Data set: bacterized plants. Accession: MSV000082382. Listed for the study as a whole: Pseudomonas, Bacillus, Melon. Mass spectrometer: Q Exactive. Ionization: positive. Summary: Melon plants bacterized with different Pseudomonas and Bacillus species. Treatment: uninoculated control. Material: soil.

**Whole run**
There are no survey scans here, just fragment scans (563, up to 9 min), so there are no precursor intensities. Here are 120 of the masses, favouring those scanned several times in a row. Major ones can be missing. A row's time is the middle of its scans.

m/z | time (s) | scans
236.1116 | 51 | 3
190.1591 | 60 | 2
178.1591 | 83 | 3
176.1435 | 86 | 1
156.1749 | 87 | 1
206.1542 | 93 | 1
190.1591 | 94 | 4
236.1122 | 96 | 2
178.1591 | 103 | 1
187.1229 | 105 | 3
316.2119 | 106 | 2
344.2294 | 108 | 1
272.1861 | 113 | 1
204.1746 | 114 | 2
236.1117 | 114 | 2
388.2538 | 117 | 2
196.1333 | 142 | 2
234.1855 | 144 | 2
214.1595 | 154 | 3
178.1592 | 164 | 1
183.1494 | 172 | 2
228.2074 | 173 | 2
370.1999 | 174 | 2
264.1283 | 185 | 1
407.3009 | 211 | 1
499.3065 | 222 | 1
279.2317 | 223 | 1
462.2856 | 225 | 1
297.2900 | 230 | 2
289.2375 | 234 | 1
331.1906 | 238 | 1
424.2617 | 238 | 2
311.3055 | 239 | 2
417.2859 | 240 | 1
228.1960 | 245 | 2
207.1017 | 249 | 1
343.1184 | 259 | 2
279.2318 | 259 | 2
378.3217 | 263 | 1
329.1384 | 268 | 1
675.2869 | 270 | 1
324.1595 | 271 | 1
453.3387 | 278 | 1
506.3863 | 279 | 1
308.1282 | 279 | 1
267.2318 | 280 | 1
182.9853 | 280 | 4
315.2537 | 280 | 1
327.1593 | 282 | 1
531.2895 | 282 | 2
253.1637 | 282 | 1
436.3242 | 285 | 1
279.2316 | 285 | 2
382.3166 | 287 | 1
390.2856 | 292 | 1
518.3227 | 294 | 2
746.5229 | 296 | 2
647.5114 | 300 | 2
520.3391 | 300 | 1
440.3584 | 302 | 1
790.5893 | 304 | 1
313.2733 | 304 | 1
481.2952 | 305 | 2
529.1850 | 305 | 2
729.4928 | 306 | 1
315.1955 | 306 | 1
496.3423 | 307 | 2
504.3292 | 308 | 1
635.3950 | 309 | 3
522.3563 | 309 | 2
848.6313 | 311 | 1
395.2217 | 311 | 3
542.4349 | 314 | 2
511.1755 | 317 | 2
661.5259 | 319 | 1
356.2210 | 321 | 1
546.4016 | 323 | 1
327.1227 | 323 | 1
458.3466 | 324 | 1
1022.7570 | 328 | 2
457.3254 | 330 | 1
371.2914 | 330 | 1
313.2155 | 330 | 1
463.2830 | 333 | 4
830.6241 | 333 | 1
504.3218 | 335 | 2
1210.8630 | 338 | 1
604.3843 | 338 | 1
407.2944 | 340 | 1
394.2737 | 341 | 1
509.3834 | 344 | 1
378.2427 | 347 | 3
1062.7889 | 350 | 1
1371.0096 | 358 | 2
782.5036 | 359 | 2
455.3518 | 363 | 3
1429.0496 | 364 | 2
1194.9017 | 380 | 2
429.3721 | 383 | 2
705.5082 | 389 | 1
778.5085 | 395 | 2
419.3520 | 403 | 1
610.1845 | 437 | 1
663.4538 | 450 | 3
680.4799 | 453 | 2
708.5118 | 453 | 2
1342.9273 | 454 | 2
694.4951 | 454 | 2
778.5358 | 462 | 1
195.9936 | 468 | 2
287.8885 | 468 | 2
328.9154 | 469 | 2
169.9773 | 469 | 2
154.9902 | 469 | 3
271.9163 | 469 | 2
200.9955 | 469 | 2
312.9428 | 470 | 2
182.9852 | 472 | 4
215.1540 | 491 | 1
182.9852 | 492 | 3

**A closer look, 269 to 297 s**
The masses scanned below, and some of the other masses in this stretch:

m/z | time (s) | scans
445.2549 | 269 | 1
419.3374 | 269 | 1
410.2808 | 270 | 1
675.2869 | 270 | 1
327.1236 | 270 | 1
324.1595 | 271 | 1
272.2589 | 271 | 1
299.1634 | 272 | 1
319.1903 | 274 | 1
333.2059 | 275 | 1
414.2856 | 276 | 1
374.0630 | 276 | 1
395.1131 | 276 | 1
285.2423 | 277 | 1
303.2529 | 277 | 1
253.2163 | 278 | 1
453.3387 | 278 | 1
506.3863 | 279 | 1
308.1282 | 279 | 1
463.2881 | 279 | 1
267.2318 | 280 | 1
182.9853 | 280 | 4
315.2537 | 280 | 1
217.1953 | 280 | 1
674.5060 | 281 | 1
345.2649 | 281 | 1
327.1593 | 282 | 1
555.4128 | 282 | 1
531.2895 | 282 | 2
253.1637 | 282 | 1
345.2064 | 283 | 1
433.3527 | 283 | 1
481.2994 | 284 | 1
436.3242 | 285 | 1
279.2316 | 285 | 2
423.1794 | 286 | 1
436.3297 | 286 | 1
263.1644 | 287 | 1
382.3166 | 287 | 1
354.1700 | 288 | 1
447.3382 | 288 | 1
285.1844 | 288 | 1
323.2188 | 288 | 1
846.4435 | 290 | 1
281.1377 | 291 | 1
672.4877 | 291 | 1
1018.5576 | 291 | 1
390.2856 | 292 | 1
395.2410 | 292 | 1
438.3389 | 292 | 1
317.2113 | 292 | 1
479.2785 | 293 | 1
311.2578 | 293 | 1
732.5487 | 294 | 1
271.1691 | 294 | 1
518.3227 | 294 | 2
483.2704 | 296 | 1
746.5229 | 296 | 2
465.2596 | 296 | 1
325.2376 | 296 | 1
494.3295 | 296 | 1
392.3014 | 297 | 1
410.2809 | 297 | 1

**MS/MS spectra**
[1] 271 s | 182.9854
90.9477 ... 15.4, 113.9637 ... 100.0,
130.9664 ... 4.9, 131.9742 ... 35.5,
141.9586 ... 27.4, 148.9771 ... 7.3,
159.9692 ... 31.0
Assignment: Reads as inorganic or metal-containing ion. Confidence 0.80.

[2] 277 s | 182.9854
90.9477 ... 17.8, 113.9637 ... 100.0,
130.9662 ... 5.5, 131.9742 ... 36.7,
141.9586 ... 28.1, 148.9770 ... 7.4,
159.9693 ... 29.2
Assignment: Reads as inorganic or metal-containing ion. Confidence 0.80.

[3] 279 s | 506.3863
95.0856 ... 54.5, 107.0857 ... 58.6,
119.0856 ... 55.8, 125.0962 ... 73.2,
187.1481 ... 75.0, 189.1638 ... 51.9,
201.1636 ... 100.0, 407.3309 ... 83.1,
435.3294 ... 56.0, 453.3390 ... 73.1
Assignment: [M+NH4]+ of C30H48O5; a weak lead is Asiatic Acid, CC1CCC2(C(=O)O)CCC3(C)C(=CCC4C5(C)CC(O)C(O)C(C)(CO)C5CCC43C)C2C1C or something close to it. Confidence 0.63. Likely class: Prenol lipids.
Candidates for C30H48O5 [M+NH4]+, with the chance of each:
  Asiatic Acid, CC1CCC2(C(=O)O)CCC3(C)C(=CCC4C5(C)CC(O)C(O)C(C)(CO)C5CCC43C)C2C1C 28%
  bayogenin, CC1(C)CCC2(C(=O)O)CCC3(C)C(=CCC4C5(C)CC(O)C(O)C(C)(CO)C5CCC43C)C2C1 12%
  uncaric acid, CC1CCC2(C(=O)O)CCC3(C)C(=CCC4C5(C)CCC(O)C(C)(C)C5C(O)CC43C)C2C1(C)O 9%
  Uncargenin C, CC1(C)CCC2(C(=O)O)CCC3(C)C(=CCC4C5(C)CCC(O)C(C)(CO)C5C(O)CC43C)C2C1 9%
  arjunic acid, CC1(C)CCC2(C(=O)O)CCC3(C)C(=CCC4C5(C)CC(O)C(O)C(C)(C)C5CCC43C)C2C1O 6%
  something else 36%

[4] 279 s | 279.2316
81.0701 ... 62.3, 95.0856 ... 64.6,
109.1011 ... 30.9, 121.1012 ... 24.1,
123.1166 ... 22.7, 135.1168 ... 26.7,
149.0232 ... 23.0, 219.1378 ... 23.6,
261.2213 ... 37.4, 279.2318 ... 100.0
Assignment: Likely the lipid FA 18:3 (C18H30O2, [M+H]+). Confidence 0.79.

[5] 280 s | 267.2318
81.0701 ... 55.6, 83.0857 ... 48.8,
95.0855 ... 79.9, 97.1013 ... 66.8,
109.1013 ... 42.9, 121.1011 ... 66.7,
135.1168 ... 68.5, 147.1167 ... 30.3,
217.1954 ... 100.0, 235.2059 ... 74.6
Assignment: The ion is C17H31O2+. Confidence 1.00.

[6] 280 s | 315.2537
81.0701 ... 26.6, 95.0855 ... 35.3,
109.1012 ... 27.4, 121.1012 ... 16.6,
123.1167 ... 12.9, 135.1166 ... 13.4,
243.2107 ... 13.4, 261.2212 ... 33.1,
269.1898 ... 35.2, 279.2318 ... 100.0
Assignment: Likely formula C18H34O4 ([M+H]+, ion C18H35O4+). Confidence 0.80.
Candidates for C18H34O4 [M+H]+, with the chance of each:
  18-hydroxy-(9,10)-epoxy-octadecanoate, O=C(O)CCCCCCCC1OC1CCCCCCCCO 10%
  something else 90%

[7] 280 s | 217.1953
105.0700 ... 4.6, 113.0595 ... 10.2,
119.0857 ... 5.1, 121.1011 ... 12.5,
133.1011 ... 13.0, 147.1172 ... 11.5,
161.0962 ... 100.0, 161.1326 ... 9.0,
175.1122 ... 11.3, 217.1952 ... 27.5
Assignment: The ion is C16H25+. This scan alone may not settle the call. Much of the strong signal is not assigned to this ion.

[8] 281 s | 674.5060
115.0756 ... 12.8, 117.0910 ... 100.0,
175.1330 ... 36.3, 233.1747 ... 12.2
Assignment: [M+NH4]+ of C33H68O12, probably PPG (11), CC(O)COC(C)COC(C)COC(C)COC(C)COC(C)COC(C)COC(C)COC(C)COC(C)COC(C)CO. Confidence 0.71. Likely class: Organooxygen compounds.
Candidates for C33H68O12 [M+NH4]+, with the chance of each:
  PPG (11), CC(O)COC(C)COC(C)COC(C)COC(C)COC(C)COC(C)COC(C)COC(C)COC(C)COC(C)CO 71%
  something else 29%

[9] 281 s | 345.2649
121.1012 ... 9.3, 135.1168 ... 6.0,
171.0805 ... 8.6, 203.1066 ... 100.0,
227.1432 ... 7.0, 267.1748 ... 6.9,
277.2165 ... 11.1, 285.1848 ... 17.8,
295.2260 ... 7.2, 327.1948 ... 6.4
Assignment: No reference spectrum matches. No confident formula. Small ions: 135.1168 C10H15+, 121.1012 C9H13+.

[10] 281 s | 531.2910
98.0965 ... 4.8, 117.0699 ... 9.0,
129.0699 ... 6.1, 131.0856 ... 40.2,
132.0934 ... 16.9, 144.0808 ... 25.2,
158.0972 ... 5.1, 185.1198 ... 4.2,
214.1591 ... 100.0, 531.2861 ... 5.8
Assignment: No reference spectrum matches. Candidate ion formulas, none certain: C25H43N2O10+, score 0.19. Small ions: 158.0972 C11H12N+, 144.0808 C10H10N+, 131.0856 C10H11+, 129.0699 C10H9+, 117.0699 C9H9+.

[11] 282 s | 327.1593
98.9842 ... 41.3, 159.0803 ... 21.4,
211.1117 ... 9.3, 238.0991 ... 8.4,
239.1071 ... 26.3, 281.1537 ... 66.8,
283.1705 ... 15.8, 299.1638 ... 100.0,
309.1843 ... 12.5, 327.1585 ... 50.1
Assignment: Tentative composition C20H23O4+. Confidence 0.77.

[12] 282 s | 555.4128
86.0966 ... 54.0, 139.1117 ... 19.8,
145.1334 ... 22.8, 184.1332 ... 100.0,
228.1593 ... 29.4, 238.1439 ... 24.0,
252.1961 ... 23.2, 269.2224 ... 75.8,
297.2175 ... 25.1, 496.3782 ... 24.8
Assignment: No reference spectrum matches. No confident formula. Small ions: 86.0966 C5H12N+.

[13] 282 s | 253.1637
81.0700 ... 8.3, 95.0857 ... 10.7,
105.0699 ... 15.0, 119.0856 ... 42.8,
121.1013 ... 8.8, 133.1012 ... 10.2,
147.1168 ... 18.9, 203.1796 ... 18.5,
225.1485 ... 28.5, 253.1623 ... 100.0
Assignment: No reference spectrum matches. No confident formula. Small ions: 147.1168 C11H15+, 133.1012 C10H13+, 119.0856 C9H11+, 105.0699 C8H9+, 95.0857 C7H11+.

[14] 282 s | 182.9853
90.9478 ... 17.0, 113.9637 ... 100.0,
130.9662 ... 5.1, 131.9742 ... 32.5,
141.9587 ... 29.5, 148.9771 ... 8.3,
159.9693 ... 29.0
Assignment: Reads as inorganic or metal-containing ion. Confidence 0.80.

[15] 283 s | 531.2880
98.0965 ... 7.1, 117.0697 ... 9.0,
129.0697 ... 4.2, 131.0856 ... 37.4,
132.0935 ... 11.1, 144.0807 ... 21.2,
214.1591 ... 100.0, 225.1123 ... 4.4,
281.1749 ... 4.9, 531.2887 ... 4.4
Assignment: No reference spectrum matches. No confident formula. Small ions: 144.0807 C10H10N+, 131.0856 C10H11+, 117.0697 C9H9+, 98.0965 C6H12N+.

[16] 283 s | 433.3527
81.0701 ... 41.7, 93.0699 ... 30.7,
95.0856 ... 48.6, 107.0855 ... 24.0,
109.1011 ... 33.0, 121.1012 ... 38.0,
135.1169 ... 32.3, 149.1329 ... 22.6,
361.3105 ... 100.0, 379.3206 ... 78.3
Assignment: Likely formula C24H48O6 ([M+H]+, ion C24H49O6+). Confidence 0.73.
Candidates for C24H48O6 [M+H]+, with the chance of each:
  CCCCCCCC(O)C(O)CCC(O)C(O)CCCCCCCCCCC(=O)O (in silico) 6%
  Tetrasclerol F, CCCCCCCCCC(O)C(O)CCC(O)C(O)CCCCCCCCC(=O)O 4%
  something else 90%

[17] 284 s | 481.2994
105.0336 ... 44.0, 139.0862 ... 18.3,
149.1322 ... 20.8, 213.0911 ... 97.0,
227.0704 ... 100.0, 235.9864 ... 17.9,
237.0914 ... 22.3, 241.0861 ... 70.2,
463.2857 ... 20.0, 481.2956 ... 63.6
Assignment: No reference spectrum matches. No confident formula. Small ions: 149.1322 C11H17+.

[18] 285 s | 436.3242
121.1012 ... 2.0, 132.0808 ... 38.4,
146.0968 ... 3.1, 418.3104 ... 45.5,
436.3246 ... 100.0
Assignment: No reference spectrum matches. No confident formula. Small ions: 146.0968 C10H12N+, 132.0808 C9H10N+.

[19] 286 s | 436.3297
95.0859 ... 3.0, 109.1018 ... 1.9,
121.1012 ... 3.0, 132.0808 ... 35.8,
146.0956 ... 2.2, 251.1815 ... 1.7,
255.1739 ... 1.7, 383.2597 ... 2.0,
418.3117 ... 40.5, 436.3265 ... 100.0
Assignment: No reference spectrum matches. No confident formula. Small ions: 146.0956 C10H12N+, 132.0808 C9H10N+, 121.1012 C9H13+, 95.0859 C7H11+.

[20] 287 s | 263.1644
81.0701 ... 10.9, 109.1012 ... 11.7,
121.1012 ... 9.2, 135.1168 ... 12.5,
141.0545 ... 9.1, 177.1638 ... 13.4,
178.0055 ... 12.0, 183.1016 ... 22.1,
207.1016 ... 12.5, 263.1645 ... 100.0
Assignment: Likely formula C16H22O3 ([M+H]+, ion C16H23O3+). Confidence 0.89.

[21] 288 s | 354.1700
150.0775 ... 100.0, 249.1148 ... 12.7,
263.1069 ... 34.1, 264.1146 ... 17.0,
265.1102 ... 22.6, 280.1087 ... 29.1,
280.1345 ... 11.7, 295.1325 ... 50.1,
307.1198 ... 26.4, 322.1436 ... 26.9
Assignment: The ion is C21H24NO4+. Confidence 0.97.

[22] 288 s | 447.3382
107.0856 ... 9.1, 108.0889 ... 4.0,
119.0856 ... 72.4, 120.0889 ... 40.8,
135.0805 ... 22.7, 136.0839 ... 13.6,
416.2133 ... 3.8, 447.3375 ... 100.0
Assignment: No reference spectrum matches. No confident formula. Small ions: 119.0856 C9H11+, 107.0856 C8H11+.

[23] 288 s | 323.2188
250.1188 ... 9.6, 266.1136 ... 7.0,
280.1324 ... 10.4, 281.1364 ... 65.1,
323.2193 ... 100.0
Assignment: The ion is C17H32NaO4+. Another ion of the same compound would help confirm this.

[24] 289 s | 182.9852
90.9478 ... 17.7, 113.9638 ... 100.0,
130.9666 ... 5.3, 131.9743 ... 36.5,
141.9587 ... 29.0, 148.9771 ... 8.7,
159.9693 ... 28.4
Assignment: Reads as inorganic or metal-containing ion. Confidence 0.80.

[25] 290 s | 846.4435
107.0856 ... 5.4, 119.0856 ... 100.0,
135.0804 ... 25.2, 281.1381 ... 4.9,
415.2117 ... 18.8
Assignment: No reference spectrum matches. No confident formula. Small ions: 119.0856 C9H11+, 107.0856 C8H11+.

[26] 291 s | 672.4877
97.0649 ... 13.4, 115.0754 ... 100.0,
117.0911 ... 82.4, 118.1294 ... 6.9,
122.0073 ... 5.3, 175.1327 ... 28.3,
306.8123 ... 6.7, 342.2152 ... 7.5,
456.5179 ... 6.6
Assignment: Likely formula C33H66O12 ([M+NH4]+, ion C33H70NO12+). Confidence 0.83.
Candidates for C33H66O12 [M+NH4]+, with the chance of each:
  CC(O)COC(C)COC(C)COC(C)COC(C)COC(C)COC(C)COC(C)COC(C)COC(C)COCC1CO1 (in silico) 13%
  something else 87%

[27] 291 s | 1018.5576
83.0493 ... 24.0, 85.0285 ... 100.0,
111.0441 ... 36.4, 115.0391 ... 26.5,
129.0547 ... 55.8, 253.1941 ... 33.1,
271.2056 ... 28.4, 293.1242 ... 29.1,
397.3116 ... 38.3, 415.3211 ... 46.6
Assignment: [M+NH4]+ of C50H80O20; a weak lead is CC1CCC2(OC1)OC1CC3C4CC=C5CC(OC6OC(CO)C(OC7OC(C)C(O)C(O)C7OC7OCC(O)C(O)C7O)C(O)C6OC6OC(C)C(O)C(O)C6O)CCC5(C)C4CCC3(C)C1C2C or something close to it. Confidence 0.52.
Candidates for C50H80O20 [M+NH4]+, with the chance of each:
  CC1CCC2(OC1)OC1CC3C4CC=C5CC(OC6OC(CO)C(OC7OC(C)C(O)C(O)C7OC7OCC(O)C(O)C7O)C(O)C6OC6OC(C)C(O)C(O)C6O)CCC5(C)C4CCC3(C)C1C2C 9%
  CC1CCC2(OC1)OC1CC3C4CC=C5CC(OC6OC(CO)C(OC7OC(C)C(O)C(OC8OCC(O)C(O)C8O)C7O)C(O)C6OC6OC(C)C(O)C(O)C6O)CCC5(C)C4CCC3(C)C1C2C 5%
  something else 86%

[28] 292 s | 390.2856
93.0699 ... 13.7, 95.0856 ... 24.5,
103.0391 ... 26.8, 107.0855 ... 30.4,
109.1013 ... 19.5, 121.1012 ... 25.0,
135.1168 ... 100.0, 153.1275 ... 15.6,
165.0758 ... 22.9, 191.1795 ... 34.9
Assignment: Likely formula C20H36O6 ([M+NH4]+, ion C20H40NO6+). Confidence 0.98.

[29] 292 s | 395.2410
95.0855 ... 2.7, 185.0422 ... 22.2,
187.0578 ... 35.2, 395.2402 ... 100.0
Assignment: Elutes with scan 28, and the two masses fit one molecule, C20H36O6, as [M+NH4]+ there and [M+Na]+ here. That would make the ion C20H36NaO6+.

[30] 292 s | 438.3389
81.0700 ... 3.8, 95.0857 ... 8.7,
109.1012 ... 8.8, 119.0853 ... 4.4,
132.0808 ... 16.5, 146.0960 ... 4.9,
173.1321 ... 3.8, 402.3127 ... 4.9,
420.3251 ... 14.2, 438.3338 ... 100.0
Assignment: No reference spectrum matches. Candidate ion formulas, none certain: C29H44NO2+, score 0.77. Small ions: 146.0960 C10H12N+, 132.0808 C9H10N+, 119.0853 C9H11+, 109.1012 C8H13+, 95.0857 C7H11+.

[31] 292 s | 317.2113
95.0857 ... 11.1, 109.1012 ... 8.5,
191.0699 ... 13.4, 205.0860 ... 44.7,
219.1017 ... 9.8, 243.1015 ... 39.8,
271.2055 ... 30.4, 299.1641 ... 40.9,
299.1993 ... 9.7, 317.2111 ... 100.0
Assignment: The ion is C20H29O3+. Confidence 0.99.

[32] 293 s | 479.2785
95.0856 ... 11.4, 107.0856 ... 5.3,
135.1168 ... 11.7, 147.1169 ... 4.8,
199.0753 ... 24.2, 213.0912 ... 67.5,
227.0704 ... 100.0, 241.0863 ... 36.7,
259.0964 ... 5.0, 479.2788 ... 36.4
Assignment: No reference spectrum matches. Candidate ion formulas, none certain: C30H39O5+, score 0.90. Small ions: 135.1168 C10H15+, 107.0856 C8H11+, 95.0856 C7H11+.

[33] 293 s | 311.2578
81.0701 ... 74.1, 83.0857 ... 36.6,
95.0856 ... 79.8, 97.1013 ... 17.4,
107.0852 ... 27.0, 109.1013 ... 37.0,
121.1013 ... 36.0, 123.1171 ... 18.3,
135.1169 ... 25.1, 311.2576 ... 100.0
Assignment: The ion is C19H35O3+. Confidence 1.00.

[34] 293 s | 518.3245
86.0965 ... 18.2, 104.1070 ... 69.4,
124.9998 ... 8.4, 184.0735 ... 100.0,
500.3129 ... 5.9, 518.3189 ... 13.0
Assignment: [M+H]+ of LPC 18:3, C26H48NO7P (rule-based lipid annotation).

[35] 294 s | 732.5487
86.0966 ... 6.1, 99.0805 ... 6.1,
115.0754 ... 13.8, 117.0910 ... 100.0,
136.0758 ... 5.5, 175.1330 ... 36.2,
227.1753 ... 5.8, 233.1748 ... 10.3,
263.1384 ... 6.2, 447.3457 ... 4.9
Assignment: [M+NH4]+ of C36H74O13, probably PPG (12), CC(O)COC(C)COC(C)COC(C)COC(C)COC(C)COC(C)COC(C)COC(C)COC(C)COC(C)COC(C)CO. Confidence 0.87. Likely class: Organooxygen compounds.
Candidates for C36H74O13 [M+NH4]+, with the chance of each:
  PPG (12), CC(O)COC(C)COC(C)COC(C)COC(C)COC(C)COC(C)COC(C)COC(C)COC(C)COC(C)COC(C)CO 87%
  something else 13%

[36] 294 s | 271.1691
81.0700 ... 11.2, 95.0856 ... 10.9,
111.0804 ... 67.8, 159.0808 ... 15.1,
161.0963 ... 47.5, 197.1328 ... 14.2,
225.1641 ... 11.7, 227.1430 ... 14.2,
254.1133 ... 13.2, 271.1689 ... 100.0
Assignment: The ion is C18H23O2+. Confidence 1.00.

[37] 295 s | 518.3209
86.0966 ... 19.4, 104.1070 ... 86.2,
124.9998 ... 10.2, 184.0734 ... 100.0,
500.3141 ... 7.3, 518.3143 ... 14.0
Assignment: Likely formula C26H48NO7P ([M+H]+, ion C26H49NO7P+). Confidence 0.90. Likely class: Glycerophospholipids.

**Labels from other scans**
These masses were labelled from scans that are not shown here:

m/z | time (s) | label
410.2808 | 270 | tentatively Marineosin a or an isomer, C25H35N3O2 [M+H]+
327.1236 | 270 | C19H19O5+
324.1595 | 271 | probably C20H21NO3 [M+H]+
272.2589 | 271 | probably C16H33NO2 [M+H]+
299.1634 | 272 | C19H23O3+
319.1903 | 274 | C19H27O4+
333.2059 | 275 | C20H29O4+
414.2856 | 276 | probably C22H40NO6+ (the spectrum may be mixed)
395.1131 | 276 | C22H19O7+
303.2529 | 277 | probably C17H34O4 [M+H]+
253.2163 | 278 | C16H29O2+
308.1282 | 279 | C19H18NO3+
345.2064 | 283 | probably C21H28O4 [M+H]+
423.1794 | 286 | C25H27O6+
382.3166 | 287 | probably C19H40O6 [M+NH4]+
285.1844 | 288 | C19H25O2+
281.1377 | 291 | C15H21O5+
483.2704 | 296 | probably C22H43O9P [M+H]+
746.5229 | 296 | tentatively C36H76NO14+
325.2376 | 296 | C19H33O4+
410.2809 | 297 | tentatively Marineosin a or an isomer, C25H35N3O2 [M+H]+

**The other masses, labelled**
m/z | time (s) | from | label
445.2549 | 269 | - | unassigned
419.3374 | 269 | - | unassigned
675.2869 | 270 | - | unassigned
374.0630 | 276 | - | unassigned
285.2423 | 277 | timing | probably [M+H-H2O]+ of the molecule that gives 303.2529 (C17H34O4)
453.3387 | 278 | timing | probably [M+H-2H2O]+ of the molecule that gives 506.3863 (tentatively Asiatic Acid or an isomer)
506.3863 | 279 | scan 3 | tentatively Asiatic Acid or an isomer, C30H48O5 [M+NH4]+
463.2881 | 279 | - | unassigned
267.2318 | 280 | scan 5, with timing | probably [M+H-2H2O]+ of the molecule that gives 303.2529 (C17H34O4)
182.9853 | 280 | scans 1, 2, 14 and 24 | probably an inorganic or metal-containing ion
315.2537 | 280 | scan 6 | probably C18H34O4 [M+H]+
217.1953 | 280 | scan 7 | probably C16H25+ (the spectrum may be mixed)
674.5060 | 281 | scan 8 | likely PPG (11), C33H68O12 [M+NH4]+, usually a lab contaminant
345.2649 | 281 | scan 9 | unassigned
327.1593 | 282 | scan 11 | tentatively C20H23O4+
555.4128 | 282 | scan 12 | unassigned
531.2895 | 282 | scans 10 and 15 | unassigned
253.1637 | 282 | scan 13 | unassigned
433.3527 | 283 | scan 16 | probably C24H48O6 [M+H]+
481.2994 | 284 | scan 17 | unassigned
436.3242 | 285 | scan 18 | unassigned
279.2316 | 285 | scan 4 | likely FA 18:3, C18H30O2 [M+H]+
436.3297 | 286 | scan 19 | unassigned
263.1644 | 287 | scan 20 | probably C16H22O3 [M+H]+
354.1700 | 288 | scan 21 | C21H24NO4+
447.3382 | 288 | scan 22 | unassigned
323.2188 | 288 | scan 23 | probably C17H32NaO4+
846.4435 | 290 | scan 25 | unassigned
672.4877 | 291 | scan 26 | probably C33H66O12 [M+NH4]+
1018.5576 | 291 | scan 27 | tentatively CC1CCC2(OC1)OC1CC3C4CC=C5CC(OC6OC(CO)C(OC7OC(C)C(O)C(O)C7OC7OCC(O)C(O)C7O)C(O)C6OC6OC(C)C(O)C(O)C6O)CCC5(C)C4CCC3(C)C1C2C or an isomer, C50H80O20 [M+NH4]+
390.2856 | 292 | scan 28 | probably C20H36O6 [M+NH4]+
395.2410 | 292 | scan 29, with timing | probably [M+Na]+ of the molecule that gives 390.2856 (C20H36O6)
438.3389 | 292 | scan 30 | unassigned
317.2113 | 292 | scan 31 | C20H29O3+
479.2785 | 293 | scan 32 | unassigned
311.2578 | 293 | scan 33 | C19H35O3+
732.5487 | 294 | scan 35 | likely PPG (12), C36H74O13 [M+NH4]+, usually a lab contaminant
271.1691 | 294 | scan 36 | C18H23O2+
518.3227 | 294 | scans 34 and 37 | LPC 18:3, C26H48NO7P [M+H]+
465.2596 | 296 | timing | probably [M+H-H2O]+ of the molecule that gives 483.2704 (C22H43O9P)
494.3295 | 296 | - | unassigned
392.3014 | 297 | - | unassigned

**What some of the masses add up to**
- At 277 s, 3 masses probably come from one molecule, C17H34O4: 303.2529 [M+H]+, 285.2423 [M+H-H2O]+ and 267.2318 [M+H-2H2O]+.
- At 279 s, 2 masses probably come from one molecule, tentatively Asiatic Acid or an isomer (C30H48O5): 506.3863 [M+NH4]+ and 453.3387 [M+H-2H2O]+.
- At 292 s, 2 masses probably come from one molecule, C20H36O6: 390.2856 [M+NH4]+ and 395.2410 [M+Na]+.
- At 296 s, 2 masses probably come from one molecule, C22H43O9P: 483.2704 [M+H]+ and 465.2596 [M+H-H2O]+.